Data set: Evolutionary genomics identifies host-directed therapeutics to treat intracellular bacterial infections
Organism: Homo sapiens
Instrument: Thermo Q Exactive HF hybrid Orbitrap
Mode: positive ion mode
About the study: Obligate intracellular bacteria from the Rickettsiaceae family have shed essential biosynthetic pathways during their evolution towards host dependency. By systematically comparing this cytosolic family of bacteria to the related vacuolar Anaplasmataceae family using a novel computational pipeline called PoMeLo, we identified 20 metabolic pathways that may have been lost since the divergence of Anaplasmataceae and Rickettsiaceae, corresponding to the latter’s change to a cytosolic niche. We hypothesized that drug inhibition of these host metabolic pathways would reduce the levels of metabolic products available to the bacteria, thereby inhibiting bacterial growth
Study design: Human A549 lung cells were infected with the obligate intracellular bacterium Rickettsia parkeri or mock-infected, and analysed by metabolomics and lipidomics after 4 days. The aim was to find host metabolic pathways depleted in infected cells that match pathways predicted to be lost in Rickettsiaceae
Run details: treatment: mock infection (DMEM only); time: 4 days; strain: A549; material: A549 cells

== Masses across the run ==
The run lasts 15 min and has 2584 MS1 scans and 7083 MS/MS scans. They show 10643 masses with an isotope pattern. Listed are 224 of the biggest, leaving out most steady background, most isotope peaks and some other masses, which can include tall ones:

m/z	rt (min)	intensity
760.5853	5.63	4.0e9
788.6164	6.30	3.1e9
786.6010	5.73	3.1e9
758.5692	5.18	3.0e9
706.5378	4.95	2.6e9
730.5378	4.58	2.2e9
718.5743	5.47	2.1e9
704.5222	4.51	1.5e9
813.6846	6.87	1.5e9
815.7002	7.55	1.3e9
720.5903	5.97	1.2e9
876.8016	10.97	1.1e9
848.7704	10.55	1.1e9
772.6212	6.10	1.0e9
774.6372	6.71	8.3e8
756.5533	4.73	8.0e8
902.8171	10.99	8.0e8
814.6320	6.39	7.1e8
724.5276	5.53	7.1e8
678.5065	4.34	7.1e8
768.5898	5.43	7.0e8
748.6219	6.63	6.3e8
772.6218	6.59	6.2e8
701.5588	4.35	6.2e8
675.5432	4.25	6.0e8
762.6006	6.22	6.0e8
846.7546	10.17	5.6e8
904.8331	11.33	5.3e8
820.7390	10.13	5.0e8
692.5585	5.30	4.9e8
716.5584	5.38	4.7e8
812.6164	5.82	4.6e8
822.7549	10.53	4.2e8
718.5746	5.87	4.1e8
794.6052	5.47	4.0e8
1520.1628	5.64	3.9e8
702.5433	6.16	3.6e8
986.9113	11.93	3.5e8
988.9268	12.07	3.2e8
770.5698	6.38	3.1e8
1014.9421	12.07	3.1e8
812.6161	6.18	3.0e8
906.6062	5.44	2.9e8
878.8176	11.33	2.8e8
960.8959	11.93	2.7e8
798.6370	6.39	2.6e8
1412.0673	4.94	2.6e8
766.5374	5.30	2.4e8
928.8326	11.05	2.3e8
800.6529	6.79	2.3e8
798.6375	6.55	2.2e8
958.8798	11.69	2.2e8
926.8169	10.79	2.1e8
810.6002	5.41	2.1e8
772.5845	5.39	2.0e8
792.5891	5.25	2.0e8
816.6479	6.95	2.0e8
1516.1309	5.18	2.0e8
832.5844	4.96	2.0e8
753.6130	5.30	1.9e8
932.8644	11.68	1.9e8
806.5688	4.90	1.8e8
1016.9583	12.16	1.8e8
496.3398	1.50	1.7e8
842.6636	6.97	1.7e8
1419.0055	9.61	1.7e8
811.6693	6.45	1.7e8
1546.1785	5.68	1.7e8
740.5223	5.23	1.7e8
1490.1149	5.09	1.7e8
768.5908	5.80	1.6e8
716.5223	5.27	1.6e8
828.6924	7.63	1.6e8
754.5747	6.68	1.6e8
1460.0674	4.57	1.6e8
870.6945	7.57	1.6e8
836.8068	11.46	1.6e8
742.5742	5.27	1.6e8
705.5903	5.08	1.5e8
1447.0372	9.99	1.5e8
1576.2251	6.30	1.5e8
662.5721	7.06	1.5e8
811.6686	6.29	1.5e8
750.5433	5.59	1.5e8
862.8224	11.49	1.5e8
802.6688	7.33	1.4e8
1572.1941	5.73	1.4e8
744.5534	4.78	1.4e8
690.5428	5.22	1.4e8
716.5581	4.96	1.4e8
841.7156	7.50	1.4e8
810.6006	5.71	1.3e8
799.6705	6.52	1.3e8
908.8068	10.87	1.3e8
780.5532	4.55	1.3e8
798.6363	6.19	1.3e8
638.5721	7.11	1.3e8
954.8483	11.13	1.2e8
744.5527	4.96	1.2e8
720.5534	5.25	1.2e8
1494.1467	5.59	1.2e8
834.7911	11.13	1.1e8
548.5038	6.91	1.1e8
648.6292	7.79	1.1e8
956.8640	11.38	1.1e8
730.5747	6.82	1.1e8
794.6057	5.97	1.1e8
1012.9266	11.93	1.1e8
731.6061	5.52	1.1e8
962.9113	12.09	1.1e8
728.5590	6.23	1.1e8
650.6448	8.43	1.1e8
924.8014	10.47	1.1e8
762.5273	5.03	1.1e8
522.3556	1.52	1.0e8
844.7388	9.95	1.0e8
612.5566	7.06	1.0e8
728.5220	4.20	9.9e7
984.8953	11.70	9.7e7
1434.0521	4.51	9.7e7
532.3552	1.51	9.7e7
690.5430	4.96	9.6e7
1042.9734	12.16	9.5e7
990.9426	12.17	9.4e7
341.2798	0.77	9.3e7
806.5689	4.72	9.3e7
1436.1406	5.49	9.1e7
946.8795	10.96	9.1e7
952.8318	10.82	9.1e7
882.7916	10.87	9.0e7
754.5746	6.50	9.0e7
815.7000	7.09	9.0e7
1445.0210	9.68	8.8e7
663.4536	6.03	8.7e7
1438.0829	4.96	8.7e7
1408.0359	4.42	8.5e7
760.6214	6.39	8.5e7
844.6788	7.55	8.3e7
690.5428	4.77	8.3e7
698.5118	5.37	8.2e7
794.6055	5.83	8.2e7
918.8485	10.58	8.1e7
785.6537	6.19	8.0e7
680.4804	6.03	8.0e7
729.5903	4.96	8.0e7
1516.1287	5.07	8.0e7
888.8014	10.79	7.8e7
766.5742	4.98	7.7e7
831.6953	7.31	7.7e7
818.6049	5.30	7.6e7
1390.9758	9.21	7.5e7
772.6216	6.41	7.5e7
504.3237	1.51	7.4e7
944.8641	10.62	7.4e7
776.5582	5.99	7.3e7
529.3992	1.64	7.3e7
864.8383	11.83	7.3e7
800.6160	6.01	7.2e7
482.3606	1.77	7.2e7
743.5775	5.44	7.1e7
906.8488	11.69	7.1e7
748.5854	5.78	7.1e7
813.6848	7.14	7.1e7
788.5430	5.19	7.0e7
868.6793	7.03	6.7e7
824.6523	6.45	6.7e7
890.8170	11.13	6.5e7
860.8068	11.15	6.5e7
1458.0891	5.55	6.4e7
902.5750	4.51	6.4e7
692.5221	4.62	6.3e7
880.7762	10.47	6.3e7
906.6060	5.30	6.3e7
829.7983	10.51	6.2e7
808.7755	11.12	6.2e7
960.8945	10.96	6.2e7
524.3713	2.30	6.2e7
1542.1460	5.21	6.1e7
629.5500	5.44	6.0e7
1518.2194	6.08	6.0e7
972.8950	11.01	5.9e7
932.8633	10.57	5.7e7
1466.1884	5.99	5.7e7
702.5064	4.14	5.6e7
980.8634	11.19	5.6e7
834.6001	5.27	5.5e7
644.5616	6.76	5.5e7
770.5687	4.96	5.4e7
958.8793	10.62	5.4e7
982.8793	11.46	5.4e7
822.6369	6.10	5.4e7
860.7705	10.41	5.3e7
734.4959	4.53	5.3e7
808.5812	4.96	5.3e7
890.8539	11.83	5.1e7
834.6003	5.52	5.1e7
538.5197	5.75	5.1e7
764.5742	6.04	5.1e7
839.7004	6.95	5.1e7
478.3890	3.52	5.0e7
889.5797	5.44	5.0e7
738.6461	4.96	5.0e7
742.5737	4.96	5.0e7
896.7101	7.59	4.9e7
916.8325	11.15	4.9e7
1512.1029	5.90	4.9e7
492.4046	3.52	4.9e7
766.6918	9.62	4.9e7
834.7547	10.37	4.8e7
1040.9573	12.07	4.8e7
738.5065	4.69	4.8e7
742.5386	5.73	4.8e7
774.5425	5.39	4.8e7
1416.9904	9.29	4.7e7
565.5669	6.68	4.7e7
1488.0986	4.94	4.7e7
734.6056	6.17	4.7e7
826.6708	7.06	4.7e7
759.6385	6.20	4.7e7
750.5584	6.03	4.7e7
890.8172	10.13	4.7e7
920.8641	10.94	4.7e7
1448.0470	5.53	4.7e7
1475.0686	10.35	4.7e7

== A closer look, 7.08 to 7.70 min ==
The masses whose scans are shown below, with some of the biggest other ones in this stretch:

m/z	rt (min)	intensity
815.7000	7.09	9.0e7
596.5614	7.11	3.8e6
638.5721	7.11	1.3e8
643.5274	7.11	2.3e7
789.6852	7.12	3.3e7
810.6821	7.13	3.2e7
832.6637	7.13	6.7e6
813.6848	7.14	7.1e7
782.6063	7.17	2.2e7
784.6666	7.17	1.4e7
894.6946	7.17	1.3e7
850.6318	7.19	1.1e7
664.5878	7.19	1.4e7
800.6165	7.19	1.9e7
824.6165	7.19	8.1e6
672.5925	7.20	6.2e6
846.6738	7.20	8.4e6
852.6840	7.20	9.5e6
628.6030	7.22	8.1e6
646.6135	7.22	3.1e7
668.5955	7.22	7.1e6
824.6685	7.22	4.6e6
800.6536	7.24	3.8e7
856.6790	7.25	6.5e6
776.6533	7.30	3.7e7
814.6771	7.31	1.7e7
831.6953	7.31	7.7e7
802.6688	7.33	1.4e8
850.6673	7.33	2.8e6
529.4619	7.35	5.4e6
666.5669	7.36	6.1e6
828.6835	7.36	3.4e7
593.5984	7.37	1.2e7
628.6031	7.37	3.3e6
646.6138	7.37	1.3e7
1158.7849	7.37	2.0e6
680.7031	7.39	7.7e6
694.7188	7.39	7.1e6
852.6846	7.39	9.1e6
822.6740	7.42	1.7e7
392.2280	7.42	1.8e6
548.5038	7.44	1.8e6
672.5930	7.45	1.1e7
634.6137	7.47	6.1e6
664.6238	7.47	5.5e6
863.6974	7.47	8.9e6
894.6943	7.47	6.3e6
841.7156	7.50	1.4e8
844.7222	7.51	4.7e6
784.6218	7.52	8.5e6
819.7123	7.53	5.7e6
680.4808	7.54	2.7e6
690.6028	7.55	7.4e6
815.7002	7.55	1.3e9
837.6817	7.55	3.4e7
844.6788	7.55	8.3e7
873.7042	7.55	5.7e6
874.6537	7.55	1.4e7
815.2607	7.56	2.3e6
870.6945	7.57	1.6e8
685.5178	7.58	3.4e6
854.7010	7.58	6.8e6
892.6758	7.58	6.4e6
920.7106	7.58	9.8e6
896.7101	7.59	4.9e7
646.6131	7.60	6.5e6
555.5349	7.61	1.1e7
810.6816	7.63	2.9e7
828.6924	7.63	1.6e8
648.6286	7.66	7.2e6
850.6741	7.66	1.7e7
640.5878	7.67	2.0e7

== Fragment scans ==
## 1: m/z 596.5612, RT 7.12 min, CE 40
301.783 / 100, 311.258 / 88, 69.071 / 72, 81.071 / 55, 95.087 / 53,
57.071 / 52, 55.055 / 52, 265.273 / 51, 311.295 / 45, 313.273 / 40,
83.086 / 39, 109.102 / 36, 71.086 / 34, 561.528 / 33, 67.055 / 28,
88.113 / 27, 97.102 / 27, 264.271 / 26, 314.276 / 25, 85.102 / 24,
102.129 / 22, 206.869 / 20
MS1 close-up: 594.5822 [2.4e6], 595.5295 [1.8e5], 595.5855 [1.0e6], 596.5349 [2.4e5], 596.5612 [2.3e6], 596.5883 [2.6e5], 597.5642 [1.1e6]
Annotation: Precursor loses H2O + NH3 to 561.528. Small ions: 109.102 C8H13+, 97.102 C7H13+, 95.087 C7H11+, 88.113 C5H14N+, 85.102 C6H13+, 83.086 C6H11+, 81.071 C6H9+, 71.086 C5H11+.

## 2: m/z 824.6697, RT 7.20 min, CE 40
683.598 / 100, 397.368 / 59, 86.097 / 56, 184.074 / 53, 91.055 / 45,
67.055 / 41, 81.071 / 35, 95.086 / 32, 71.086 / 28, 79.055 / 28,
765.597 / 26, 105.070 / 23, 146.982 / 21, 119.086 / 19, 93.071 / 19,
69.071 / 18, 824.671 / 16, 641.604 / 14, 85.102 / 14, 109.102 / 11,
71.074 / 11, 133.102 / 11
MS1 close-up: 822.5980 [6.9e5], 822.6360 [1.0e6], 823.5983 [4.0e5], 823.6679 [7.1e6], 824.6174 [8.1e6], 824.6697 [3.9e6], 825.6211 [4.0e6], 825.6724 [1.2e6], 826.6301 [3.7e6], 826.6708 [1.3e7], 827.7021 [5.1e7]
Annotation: Ion formula C46H93N2NaO6P+; adduct and structure open. Likely class: Sphingolipids. What was isolated is the M+1 isotope of that ion. The spectrum may be mixed.

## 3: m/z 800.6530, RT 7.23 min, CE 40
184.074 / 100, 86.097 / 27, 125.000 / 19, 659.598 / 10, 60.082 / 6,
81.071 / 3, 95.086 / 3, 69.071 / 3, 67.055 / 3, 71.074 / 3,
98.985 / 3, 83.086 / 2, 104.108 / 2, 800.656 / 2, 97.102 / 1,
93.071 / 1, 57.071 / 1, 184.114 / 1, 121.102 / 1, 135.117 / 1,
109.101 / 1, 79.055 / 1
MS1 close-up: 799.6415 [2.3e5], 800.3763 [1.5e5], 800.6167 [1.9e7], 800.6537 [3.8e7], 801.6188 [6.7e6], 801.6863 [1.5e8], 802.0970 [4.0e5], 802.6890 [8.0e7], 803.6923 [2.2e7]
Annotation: [M+H]+ of PC O-38:2, C46H90NO7P (rule-based lipid annotation). Only the total of carbons and double bonds is known.
Assigned peaks: 60.082 C3H10N+; 86.097 C5H12N+; 125.000 C2H6O4P+; 184.074 C5H15NO4P+; 800.656 C46H91NO7P+ (precursor)

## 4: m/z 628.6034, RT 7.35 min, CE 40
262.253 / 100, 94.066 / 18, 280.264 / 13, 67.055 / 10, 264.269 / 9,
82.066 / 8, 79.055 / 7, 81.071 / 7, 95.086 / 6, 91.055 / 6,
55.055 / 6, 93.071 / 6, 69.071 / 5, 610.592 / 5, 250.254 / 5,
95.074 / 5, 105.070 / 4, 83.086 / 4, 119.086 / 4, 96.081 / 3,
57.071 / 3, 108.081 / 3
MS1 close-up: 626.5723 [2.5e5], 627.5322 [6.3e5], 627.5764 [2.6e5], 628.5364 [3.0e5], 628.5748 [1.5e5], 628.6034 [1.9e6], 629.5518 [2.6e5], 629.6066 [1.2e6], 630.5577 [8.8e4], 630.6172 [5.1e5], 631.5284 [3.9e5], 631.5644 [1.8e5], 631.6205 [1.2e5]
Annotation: Ion formula C42H78NO2+; adduct and structure open.

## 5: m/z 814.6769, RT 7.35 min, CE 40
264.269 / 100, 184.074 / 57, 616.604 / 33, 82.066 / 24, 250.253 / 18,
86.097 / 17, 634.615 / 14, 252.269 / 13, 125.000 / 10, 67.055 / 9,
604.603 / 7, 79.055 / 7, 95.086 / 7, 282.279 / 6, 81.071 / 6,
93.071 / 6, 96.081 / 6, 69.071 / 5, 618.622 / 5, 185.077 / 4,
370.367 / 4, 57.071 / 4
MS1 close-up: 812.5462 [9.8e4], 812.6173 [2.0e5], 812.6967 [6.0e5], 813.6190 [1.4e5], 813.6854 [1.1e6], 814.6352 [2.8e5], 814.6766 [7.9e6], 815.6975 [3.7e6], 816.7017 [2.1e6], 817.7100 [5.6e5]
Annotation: Small ions: 96.081 C6H10N+, 95.086 C7H11+, 93.071 C7H9+, 86.097 C5H12N+, 82.066 C5H8N+, 81.071 C6H9+, 79.055 C6H7+, 69.071 C5H9+, 67.055 C5H7+.

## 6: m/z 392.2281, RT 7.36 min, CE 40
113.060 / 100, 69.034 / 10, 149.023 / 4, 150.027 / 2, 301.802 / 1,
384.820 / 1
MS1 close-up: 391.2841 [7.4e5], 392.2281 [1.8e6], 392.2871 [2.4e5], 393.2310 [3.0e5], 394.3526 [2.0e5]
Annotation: Tentatively C=C(C)C(=O)OCCOCCOCCOCCOCCOC(=O)C(=C)C (C18H30O8, [M+NH4]+).
Structure candidates for C18H30O8 [M+NH4]+, most likely first: C=C(C)C(=O)OCCOCCOCCOCCOCCOC(=O)C(=C)C: 0.68; not listed: 0.32
Assigned peaks: 69.034 C4H5O+; 113.060 C6H9O2+; 149.023 C8H5O3+

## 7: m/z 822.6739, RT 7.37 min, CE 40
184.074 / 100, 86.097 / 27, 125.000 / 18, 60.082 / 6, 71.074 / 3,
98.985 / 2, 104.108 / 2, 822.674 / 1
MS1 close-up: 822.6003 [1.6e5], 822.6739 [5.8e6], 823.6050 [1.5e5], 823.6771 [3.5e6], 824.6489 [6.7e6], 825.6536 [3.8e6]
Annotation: Small ions: 86.097 C5H12N+, 60.082 C3H10N+.

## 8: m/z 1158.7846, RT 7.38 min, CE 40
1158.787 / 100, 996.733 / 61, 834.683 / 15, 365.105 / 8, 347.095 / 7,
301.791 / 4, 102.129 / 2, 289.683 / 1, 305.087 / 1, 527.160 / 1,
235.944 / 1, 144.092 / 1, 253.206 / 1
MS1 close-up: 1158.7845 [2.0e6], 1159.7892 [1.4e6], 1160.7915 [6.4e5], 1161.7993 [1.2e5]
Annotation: Ion formula C60H113NNaO18+; adduct and structure open. Another ion of the same compound would help confirm this.

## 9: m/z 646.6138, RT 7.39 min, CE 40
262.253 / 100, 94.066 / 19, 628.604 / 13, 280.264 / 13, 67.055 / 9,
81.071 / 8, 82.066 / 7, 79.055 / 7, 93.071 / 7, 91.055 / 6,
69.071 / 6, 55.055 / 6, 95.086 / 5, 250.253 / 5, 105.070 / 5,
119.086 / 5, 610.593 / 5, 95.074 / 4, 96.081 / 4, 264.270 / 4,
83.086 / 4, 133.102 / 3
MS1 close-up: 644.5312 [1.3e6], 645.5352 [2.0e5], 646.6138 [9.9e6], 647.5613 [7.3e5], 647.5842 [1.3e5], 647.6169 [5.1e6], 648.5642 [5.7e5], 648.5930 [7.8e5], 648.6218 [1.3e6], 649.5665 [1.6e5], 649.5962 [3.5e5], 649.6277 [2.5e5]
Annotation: Ion formula C42H80NO3+; adduct and structure open.

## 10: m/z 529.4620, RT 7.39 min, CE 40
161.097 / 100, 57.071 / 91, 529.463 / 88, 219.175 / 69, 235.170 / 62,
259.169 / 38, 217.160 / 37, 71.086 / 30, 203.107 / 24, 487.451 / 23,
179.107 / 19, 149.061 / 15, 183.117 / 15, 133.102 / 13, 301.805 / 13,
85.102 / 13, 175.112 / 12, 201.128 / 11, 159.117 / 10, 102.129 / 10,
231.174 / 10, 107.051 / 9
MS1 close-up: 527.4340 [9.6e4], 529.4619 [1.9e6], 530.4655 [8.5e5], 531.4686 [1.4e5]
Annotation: Ion formula probably C35H61O3+.
Assigned peaks: 57.071 C4H9+; 71.086 C5H11+; 85.102 C6H13+; 107.051 C7H7O+; 133.102 C10H13+; 149.061 C9H9O2+; 159.117 C12H15+; 161.097 C11H13O+; 175.112 C12H15O+; 179.107 C11H15O2+; 183.117 C14H15+; 201.128 C14H17O+; 203.107 C13H15O2+; 217.160 C15H21O+; 219.175 C15H23O+; 529.463 C35H61O3+ (precursor)

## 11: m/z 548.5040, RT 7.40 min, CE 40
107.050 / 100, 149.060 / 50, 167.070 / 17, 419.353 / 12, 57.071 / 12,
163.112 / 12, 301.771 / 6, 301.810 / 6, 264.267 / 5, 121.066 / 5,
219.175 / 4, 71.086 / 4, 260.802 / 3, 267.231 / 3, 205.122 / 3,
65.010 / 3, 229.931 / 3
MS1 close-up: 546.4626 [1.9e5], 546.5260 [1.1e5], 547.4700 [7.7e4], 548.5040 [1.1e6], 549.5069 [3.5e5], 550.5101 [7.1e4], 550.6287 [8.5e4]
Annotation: [M+NH4]+ of C35H62O3; probably Irganox 1076, CCCCCCCCCCCCCCCCCCOC(=O)CCc1cc(C(C)(C)C)c(O)c(C(C)(C)C)c1 or a near isomer. Likely class: Fatty Acyls.
Assigned peaks: 57.071 C4H9+; 71.086 C5H11+; 107.050 C7H7O+; 121.066 C8H9O+; 149.060 C9H9O2+; 163.112 C11H15O+

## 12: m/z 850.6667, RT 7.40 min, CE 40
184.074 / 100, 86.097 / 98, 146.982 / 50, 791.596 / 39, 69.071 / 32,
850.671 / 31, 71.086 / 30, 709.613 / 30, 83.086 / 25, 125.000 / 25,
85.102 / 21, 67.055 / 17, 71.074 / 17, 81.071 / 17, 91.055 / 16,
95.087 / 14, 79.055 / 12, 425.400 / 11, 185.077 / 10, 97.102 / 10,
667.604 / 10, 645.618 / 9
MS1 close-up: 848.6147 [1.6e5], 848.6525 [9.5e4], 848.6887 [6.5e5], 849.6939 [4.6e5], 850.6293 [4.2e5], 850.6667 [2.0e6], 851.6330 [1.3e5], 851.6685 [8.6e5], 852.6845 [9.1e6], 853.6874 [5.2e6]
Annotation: Ion formula probably C48H94NNaO7P+. Likely class: Glycerophospholipids.
Assigned peaks: 67.055 C5H7+; 69.071 C5H9+; 71.086 C5H11+; 79.055 C6H7+; 81.071 C6H9+; 83.086 C6H11+; 85.102 C6H13+; 86.097 C5H12N+; 91.055 C7H7+; 95.087 C7H11+; 97.102 C7H13+; 146.982 C2H5NaO4P+; 645.618 C41H82NaO3+; 667.604 C43H80NaO3+; 791.596 C45H85NaO7P+; 850.671 C48H94NNaO7P+ (precursor)

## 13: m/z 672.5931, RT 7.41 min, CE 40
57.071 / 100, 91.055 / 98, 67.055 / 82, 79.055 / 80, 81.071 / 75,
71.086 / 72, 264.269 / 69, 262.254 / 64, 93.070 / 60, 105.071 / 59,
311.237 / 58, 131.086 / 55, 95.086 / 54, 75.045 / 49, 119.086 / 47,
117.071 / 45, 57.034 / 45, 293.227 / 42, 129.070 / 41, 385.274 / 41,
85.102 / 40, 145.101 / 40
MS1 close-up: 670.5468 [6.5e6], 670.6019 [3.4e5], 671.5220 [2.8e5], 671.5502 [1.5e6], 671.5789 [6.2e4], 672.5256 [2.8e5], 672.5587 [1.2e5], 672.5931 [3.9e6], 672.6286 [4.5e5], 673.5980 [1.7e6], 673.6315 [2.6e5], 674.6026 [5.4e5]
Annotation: Ion formula probably C43H78NO4+. Another ion of the same compound would help confirm this.
Assigned peaks: 57.034 C3H5O+; 57.071 C4H9+; 67.055 C5H7+; 71.086 C5H11+; 75.045 C3H7O2+; 79.055 C6H7+; 81.071 C6H9+; 85.102 C6H13+; 91.055 C7H7+; 93.070 C7H9+; 95.086 C7H11+; 105.071 C8H9+; 117.071 C9H9+; 119.086 C9H11+; 129.070 C10H9+; 131.086 C10H11+; 145.101 C11H13+; 262.254 C18H32N+

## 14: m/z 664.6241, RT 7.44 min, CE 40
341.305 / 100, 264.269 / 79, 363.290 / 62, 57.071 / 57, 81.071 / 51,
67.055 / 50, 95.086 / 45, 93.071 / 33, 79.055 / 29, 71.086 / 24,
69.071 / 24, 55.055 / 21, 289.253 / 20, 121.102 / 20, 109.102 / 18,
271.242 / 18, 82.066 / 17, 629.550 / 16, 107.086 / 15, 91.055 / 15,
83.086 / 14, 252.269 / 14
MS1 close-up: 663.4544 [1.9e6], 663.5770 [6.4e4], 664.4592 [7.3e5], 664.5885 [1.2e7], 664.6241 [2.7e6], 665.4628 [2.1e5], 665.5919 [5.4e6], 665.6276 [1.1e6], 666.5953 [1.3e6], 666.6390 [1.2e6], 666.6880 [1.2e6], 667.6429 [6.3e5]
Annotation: Ion formula probably C42H82NO4+. The call may need more than this one scan. The spectrum may be mixed.
Assigned peaks: 55.055 C4H7+; 57.071 C4H9+; 67.055 C5H7+; 69.071 C5H9+; 71.086 C5H11+; 79.055 C6H7+; 81.071 C6H9+; 82.066 C5H8N+; 83.086 C6H11+; 91.055 C7H7+; 93.071 C7H9+; 95.086 C7H11+; 107.086 C8H11+; 109.102 C8H13+; 121.102 C9H13+; 252.269 C17H34N+

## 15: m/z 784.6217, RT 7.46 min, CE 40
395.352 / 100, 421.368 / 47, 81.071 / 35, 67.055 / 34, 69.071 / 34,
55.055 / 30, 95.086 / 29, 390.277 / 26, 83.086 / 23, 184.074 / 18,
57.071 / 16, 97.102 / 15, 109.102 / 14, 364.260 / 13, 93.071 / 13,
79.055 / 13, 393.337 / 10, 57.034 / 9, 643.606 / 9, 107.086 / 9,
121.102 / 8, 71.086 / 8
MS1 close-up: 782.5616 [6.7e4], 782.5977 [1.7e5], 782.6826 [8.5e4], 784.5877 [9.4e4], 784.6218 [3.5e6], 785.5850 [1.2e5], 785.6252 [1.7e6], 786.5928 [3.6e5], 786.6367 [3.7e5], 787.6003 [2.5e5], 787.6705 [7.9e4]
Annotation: Ion formula C45H87NO7P+; adduct and structure open. Likely class: Glycerophospholipids.
Assigned peaks: 55.055 C4H7+; 57.034 C3H5O+; 57.071 C4H9+; 67.055 C5H7+; 69.071 C5H9+; 71.086 C5H11+; 79.055 C6H7+; 81.071 C6H9+; 83.086 C6H11+; 93.071 C7H9+; 95.086 C7H11+; 97.102 C7H13+; 107.086 C8H11+; 109.102 C8H13+; 121.102 C9H13+; 184.074 C5H15NO4P+; 393.337 C25H45O3+; 643.606 C43H79O3+

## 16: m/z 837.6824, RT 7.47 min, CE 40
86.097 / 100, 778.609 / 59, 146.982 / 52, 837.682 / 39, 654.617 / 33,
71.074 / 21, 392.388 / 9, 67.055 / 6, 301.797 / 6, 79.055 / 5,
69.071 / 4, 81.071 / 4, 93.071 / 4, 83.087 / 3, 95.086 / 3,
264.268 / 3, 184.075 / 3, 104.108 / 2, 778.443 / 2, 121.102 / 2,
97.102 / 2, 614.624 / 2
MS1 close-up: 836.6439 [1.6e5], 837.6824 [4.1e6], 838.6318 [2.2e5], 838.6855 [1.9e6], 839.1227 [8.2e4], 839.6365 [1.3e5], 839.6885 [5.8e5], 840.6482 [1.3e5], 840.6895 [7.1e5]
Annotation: C47H95N2NaO6P+; most likely C47H95N2O6P as [M+Na]+. No structure assigned. Likely class: Sphingolipids.
Assigned peaks: 67.055 C5H7+; 69.071 C5H9+; 79.055 C6H7+; 81.071 C6H9+; 86.097 C5H12N+; 93.071 C7H9+; 146.982 C2H5NaO4P+; 392.388 C24H51NNaO+; 837.682 C47H95N2NaO6P+ (precursor)

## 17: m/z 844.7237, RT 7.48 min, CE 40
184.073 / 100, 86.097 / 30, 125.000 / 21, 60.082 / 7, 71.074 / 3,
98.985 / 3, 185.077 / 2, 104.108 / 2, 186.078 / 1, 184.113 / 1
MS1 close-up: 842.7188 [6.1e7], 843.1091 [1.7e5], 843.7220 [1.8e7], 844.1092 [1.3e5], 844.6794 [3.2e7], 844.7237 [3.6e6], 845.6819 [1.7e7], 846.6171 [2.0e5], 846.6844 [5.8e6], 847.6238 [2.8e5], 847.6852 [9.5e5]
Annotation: Ion formula probably C48H99N3O6P+. Another ion of the same compound would help confirm this. The spectrum may be mixed.
Assigned peaks: 60.082 C3H10N+; 86.097 C5H12N+; 125.000 C2H6O4P+

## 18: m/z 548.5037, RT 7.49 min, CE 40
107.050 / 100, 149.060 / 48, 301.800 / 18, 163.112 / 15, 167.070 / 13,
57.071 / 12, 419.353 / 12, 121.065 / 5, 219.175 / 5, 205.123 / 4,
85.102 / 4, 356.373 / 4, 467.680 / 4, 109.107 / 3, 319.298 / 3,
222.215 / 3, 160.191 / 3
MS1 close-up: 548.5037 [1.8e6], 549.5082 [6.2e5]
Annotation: [M+NH4]+ of C35H62O3; probably Irganox 1076, CCCCCCCCCCCCCCCCCCOC(=O)CCc1cc(C(C)(C)C)c(O)c(C(C)(C)C)c1 or a near isomer. Likely class: Fatty Acyls.
Assigned peaks: 57.071 C4H9+; 85.102 C6H13+; 107.050 C7H7O+; 121.065 C8H9O+; 149.060 C9H9O2+; 163.112 C11H15O+; 167.070 C9H11O3+; 205.123 C13H17O2+

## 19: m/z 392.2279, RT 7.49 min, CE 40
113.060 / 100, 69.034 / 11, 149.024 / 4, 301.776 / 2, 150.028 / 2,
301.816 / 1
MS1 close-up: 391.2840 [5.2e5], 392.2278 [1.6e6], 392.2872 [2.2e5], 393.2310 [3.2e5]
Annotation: Tentatively C=C(C)C(=O)OCCOCCOCCOCCOCCOC(=O)C(=C)C (C18H30O8, [M+NH4]+).
Structure candidates for C18H30O8 [M+NH4]+, most likely first: C=C(C)C(=O)OCCOCCOCCOCCOCCOC(=O)C(=C)C: 0.68; not listed: 0.32
Assigned peaks: 69.034 C4H5O+; 113.060 C6H9O2+; 149.024 C8H5O3+

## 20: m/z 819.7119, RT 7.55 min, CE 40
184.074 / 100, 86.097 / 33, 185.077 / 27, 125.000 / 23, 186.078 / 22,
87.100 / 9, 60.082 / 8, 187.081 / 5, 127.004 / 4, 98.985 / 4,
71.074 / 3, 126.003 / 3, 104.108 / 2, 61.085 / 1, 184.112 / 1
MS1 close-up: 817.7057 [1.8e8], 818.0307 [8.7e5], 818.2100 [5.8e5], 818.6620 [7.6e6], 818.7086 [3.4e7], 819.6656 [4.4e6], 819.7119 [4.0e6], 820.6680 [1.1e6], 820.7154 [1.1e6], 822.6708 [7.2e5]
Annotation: Small ions: 86.097 C5H12N+, 60.082 C3H10N+. The spectrum may be mixed.

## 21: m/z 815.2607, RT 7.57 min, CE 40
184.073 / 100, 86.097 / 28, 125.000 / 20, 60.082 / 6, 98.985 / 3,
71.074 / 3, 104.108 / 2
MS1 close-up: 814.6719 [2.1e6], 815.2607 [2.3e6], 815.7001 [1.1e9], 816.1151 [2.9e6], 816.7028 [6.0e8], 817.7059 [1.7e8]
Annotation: Small ions: 86.097 C5H12N+, 60.082 C3H10N+. The spectrum may be mixed.

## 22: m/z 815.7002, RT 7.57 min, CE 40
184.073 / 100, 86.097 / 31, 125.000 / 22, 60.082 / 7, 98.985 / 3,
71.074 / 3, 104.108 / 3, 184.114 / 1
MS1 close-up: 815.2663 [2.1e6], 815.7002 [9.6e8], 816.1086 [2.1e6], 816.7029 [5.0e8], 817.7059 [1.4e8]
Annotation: Comes out with scan 16, and together they fit one molecule, C47H95N2O6P, as [M+Na]+ there and [M+H]+ here. Lipid: SM 42:1;O2 (C47H95N2O6P, [M+H]+).
Assigned peaks: 60.082 C3H10N+; 86.097 C5H12N+; 125.000 C2H6O4P+; 184.073 C5H15NO4P+

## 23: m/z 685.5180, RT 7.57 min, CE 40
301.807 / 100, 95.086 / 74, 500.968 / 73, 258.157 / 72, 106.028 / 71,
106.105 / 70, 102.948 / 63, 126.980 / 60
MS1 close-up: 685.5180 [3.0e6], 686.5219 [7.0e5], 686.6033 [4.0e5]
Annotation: Ion formula probably C39H74O7P+. This scan alone may not settle the call. Some main peaks are unassigned, so the spectrum may be mixed.

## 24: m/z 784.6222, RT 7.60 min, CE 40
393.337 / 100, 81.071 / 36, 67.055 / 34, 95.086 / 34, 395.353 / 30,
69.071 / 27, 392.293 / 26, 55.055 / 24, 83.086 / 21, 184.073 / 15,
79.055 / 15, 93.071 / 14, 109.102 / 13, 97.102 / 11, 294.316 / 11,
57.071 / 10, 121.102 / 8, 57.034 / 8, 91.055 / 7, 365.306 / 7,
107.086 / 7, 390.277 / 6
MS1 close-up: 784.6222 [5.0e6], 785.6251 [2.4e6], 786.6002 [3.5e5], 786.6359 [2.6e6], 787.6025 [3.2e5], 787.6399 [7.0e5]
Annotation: Ion formula C45H87NO7P+; adduct and structure open. Likely class: Glycerophospholipids.
Assigned peaks: 55.055 C4H7+; 57.034 C3H5O+; 57.071 C4H9+; 67.055 C5H7+; 69.071 C5H9+; 79.055 C6H7+; 81.071 C6H9+; 83.086 C6H11+; 91.055 C7H7+; 93.071 C7H9+; 95.086 C7H11+; 97.102 C7H13+; 107.086 C8H11+; 109.102 C8H13+; 121.102 C9H13+

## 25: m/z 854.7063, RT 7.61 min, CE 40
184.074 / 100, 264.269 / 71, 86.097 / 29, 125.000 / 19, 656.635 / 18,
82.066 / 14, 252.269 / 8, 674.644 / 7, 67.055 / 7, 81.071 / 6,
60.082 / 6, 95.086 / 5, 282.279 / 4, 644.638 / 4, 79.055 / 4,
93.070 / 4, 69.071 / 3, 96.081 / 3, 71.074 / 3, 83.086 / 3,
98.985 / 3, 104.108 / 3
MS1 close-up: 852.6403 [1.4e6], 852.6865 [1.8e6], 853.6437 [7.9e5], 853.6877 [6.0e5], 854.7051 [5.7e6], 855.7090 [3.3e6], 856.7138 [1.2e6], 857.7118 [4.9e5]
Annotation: Small ions: 86.097 C5H12N+, 82.066 C5H8N+, 81.071 C6H9+, 67.055 C5H7+.

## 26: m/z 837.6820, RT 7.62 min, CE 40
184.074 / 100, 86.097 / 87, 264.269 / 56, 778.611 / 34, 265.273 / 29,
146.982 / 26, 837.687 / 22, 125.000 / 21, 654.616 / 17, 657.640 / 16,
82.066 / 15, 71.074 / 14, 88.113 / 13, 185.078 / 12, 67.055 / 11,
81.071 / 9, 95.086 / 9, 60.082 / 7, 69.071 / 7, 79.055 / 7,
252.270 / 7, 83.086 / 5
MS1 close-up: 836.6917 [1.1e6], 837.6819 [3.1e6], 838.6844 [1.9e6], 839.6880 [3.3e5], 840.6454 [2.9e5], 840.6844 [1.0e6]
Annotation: Comes out with scan 22, and together they fit one molecule, C47H95N2O6P, as [M+H]+ there and [M+Na]+ here. That would make the ion C47H95N2NaO6P+.
Assigned peaks: 60.082 C3H10N+; 67.055 C5H7+; 69.071 C5H9+; 79.055 C6H7+; 81.071 C6H9+; 82.066 C5H8N+; 83.086 C6H11+; 86.097 C5H12N+; 88.113 C5H14N+; 95.086 C7H11+; 146.982 C2H5NaO4P+; 252.270 C17H34N+; 264.269 C16H35NNa+; 778.611 C44H86NNaO6P+; 837.687 C47H95N2NaO6P+ (precursor)

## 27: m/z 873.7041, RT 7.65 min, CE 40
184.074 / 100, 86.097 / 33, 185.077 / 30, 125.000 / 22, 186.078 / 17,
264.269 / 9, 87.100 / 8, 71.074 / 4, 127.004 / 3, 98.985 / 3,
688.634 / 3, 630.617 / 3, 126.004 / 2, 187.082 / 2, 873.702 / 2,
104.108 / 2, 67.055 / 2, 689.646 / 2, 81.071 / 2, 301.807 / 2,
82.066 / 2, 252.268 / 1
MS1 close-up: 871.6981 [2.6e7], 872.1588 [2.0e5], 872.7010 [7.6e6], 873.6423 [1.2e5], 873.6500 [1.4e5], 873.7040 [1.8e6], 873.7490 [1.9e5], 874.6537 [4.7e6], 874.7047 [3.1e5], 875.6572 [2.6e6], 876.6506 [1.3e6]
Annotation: Ion formula probably C49H98N2O8P+.
Assigned peaks: 86.097 C5H12N+; 125.000 C2H6O4P+; 184.074 C5H15NO4P+; 873.702 C49H98N2O8P+ (precursor)

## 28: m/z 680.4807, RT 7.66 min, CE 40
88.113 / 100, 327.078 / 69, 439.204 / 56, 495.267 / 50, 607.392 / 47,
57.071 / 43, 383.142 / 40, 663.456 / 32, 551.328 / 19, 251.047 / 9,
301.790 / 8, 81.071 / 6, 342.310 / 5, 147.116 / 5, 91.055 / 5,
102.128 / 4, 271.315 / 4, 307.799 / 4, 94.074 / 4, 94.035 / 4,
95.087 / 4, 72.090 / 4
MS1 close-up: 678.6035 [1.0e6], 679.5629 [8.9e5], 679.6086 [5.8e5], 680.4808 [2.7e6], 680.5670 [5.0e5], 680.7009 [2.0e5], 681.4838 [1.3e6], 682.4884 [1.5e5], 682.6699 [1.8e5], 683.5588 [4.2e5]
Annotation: Ion formula probably C42H67NO4P+.

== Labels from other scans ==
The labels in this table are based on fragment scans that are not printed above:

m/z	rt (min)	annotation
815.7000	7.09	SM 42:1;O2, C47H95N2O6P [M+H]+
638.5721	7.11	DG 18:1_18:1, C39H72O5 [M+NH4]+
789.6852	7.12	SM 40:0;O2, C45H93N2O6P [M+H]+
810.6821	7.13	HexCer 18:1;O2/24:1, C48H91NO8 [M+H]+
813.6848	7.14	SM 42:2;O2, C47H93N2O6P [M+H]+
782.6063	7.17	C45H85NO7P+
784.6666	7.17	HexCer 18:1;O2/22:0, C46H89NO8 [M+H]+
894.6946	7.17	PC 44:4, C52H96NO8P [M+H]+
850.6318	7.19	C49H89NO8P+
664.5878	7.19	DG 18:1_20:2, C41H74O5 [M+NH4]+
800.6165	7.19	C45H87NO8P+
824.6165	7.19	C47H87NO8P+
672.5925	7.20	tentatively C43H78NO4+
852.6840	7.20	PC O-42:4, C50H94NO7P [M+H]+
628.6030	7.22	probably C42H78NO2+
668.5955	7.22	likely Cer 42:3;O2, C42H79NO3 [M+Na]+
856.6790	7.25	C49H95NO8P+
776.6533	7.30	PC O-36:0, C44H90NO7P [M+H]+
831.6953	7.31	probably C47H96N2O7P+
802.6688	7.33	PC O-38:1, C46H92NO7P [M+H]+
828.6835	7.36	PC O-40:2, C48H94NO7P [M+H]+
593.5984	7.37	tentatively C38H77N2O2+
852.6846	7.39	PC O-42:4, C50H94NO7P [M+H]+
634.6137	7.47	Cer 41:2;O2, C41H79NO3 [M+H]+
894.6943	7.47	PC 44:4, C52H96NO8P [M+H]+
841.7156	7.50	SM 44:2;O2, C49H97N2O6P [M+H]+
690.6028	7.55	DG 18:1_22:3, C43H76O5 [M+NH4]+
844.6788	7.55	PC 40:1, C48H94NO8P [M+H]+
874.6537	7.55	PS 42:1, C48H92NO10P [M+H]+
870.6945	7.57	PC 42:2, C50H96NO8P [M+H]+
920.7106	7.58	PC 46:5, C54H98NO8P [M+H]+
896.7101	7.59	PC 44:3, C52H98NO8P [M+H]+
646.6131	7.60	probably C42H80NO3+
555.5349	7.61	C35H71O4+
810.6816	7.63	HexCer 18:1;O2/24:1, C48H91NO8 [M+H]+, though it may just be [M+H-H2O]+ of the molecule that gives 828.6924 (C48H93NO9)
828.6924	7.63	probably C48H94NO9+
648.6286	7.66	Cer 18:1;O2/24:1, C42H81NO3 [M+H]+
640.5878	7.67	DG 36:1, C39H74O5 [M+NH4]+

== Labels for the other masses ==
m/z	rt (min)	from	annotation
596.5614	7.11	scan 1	no label
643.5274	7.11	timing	probably [M+Na]+ of the molecule that gives 638.5721 (DG 18:1_18:1)
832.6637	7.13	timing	probably [M+Na]+ of the molecule that gives 810.6821 (HexCer 18:1;O2/24:1)
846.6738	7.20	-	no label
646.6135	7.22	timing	probably [M+H]+ of the molecule that gives 668.5955 (likely Cer 42:3;O2)
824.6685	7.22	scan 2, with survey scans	probably an isotope peak of 823.6682
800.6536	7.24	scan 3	PC O-38:2, C46H90NO7P [M+H]+
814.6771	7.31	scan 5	no label
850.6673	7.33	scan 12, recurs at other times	tentatively C48H94NNaO7P+ (perhaps background, or a peak's tail)
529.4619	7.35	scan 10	tentatively C35H61O3+
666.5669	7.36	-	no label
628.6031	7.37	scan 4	probably C42H78NO2+
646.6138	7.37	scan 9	probably C42H80NO3+
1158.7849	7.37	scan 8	probably C60H113NNaO18+
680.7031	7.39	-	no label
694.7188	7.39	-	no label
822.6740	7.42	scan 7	no label
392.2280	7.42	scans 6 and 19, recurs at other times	tentatively C=C(C)C(=O)OCCOCCOCCOCCOCCOC(=O)C(=C)C, C18H30O8 [M+NH4]+, usually a lab contaminant (perhaps background, or a peak's tail)
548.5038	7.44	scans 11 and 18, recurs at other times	likely Irganox 1076 or an isomer, C35H62O3 [M+NH4]+, usually a lab contaminant (perhaps background, or a peak's tail)
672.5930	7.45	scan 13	tentatively C43H78NO4+
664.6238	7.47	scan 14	tentatively C42H82NO4+ (the spectrum may be mixed)
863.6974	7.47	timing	probably [M+Na]+ of the molecule that gives 841.7156 (SM 44:2;O2)
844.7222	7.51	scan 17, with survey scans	probably an isotope peak of 841.7156, and not the ion that its scan alone suggests
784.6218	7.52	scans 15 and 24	C45H87NO7P+
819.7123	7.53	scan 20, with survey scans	probably an isotope peak of 815.7002
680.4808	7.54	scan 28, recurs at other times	tentatively C42H67NO4P+ (perhaps background, or a peak's tail)
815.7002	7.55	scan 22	SM 42:1;O2, C47H95N2O6P [M+H]+
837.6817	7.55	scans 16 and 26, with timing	probably [M+Na]+ of the molecule that gives 815.7002 (SM 42:1;O2)
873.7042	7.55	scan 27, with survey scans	probably an isotope peak of 870.6945, and not the ion that its scan alone suggests
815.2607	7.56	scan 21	no label
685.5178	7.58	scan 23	tentatively C39H74O7P+ (the spectrum may be mixed)
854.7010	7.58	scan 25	no label
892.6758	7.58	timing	probably [M+Na]+ of the molecule that gives 870.6945 (PC 42:2)
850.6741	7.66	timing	probably [M+Na]+ of the molecule that gives 828.6924 (C48H93NO9)

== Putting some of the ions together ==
- At 7.11 min, 2 masses probably come from one molecule, DG 18:1_18:1 (C39H72O5): 638.5721 [M+NH4]+ and 643.5274 [M+Na]+.
- At 7.13 min, 2 masses probably come from one molecule, HexCer 18:1;O2/24:1 (C48H91NO8): 810.6821 [M+H]+ and 832.6637 [M+Na]+.
- At 7.22 min, 2 masses probably come from one molecule, likely Cer 42:3;O2 (C42H79NO3): 668.5955 [M+Na]+ and 646.6135 [M+H]+.
- At 7.50 min, 2 masses probably come from one molecule, SM 44:2;O2 (C49H97N2O6P): 841.7156 [M+H]+ and 863.6974 [M+Na]+.
- At 7.55 min, 2 masses probably come from one molecule, SM 42:1;O2 (C47H95N2O6P): 815.7002 [M+H]+ and 837.6817 [M+Na]+.
- At 7.57 min, 2 masses probably come from one molecule, PC 42:2 (C50H96NO8P): 870.6945 [M+H]+ and 892.6758 [M+Na]+.
- At 7.63 min, 2 masses probably come from one molecule, C48H93NO9: 828.6924 [M+H]+ and 850.6741 [M+Na]+.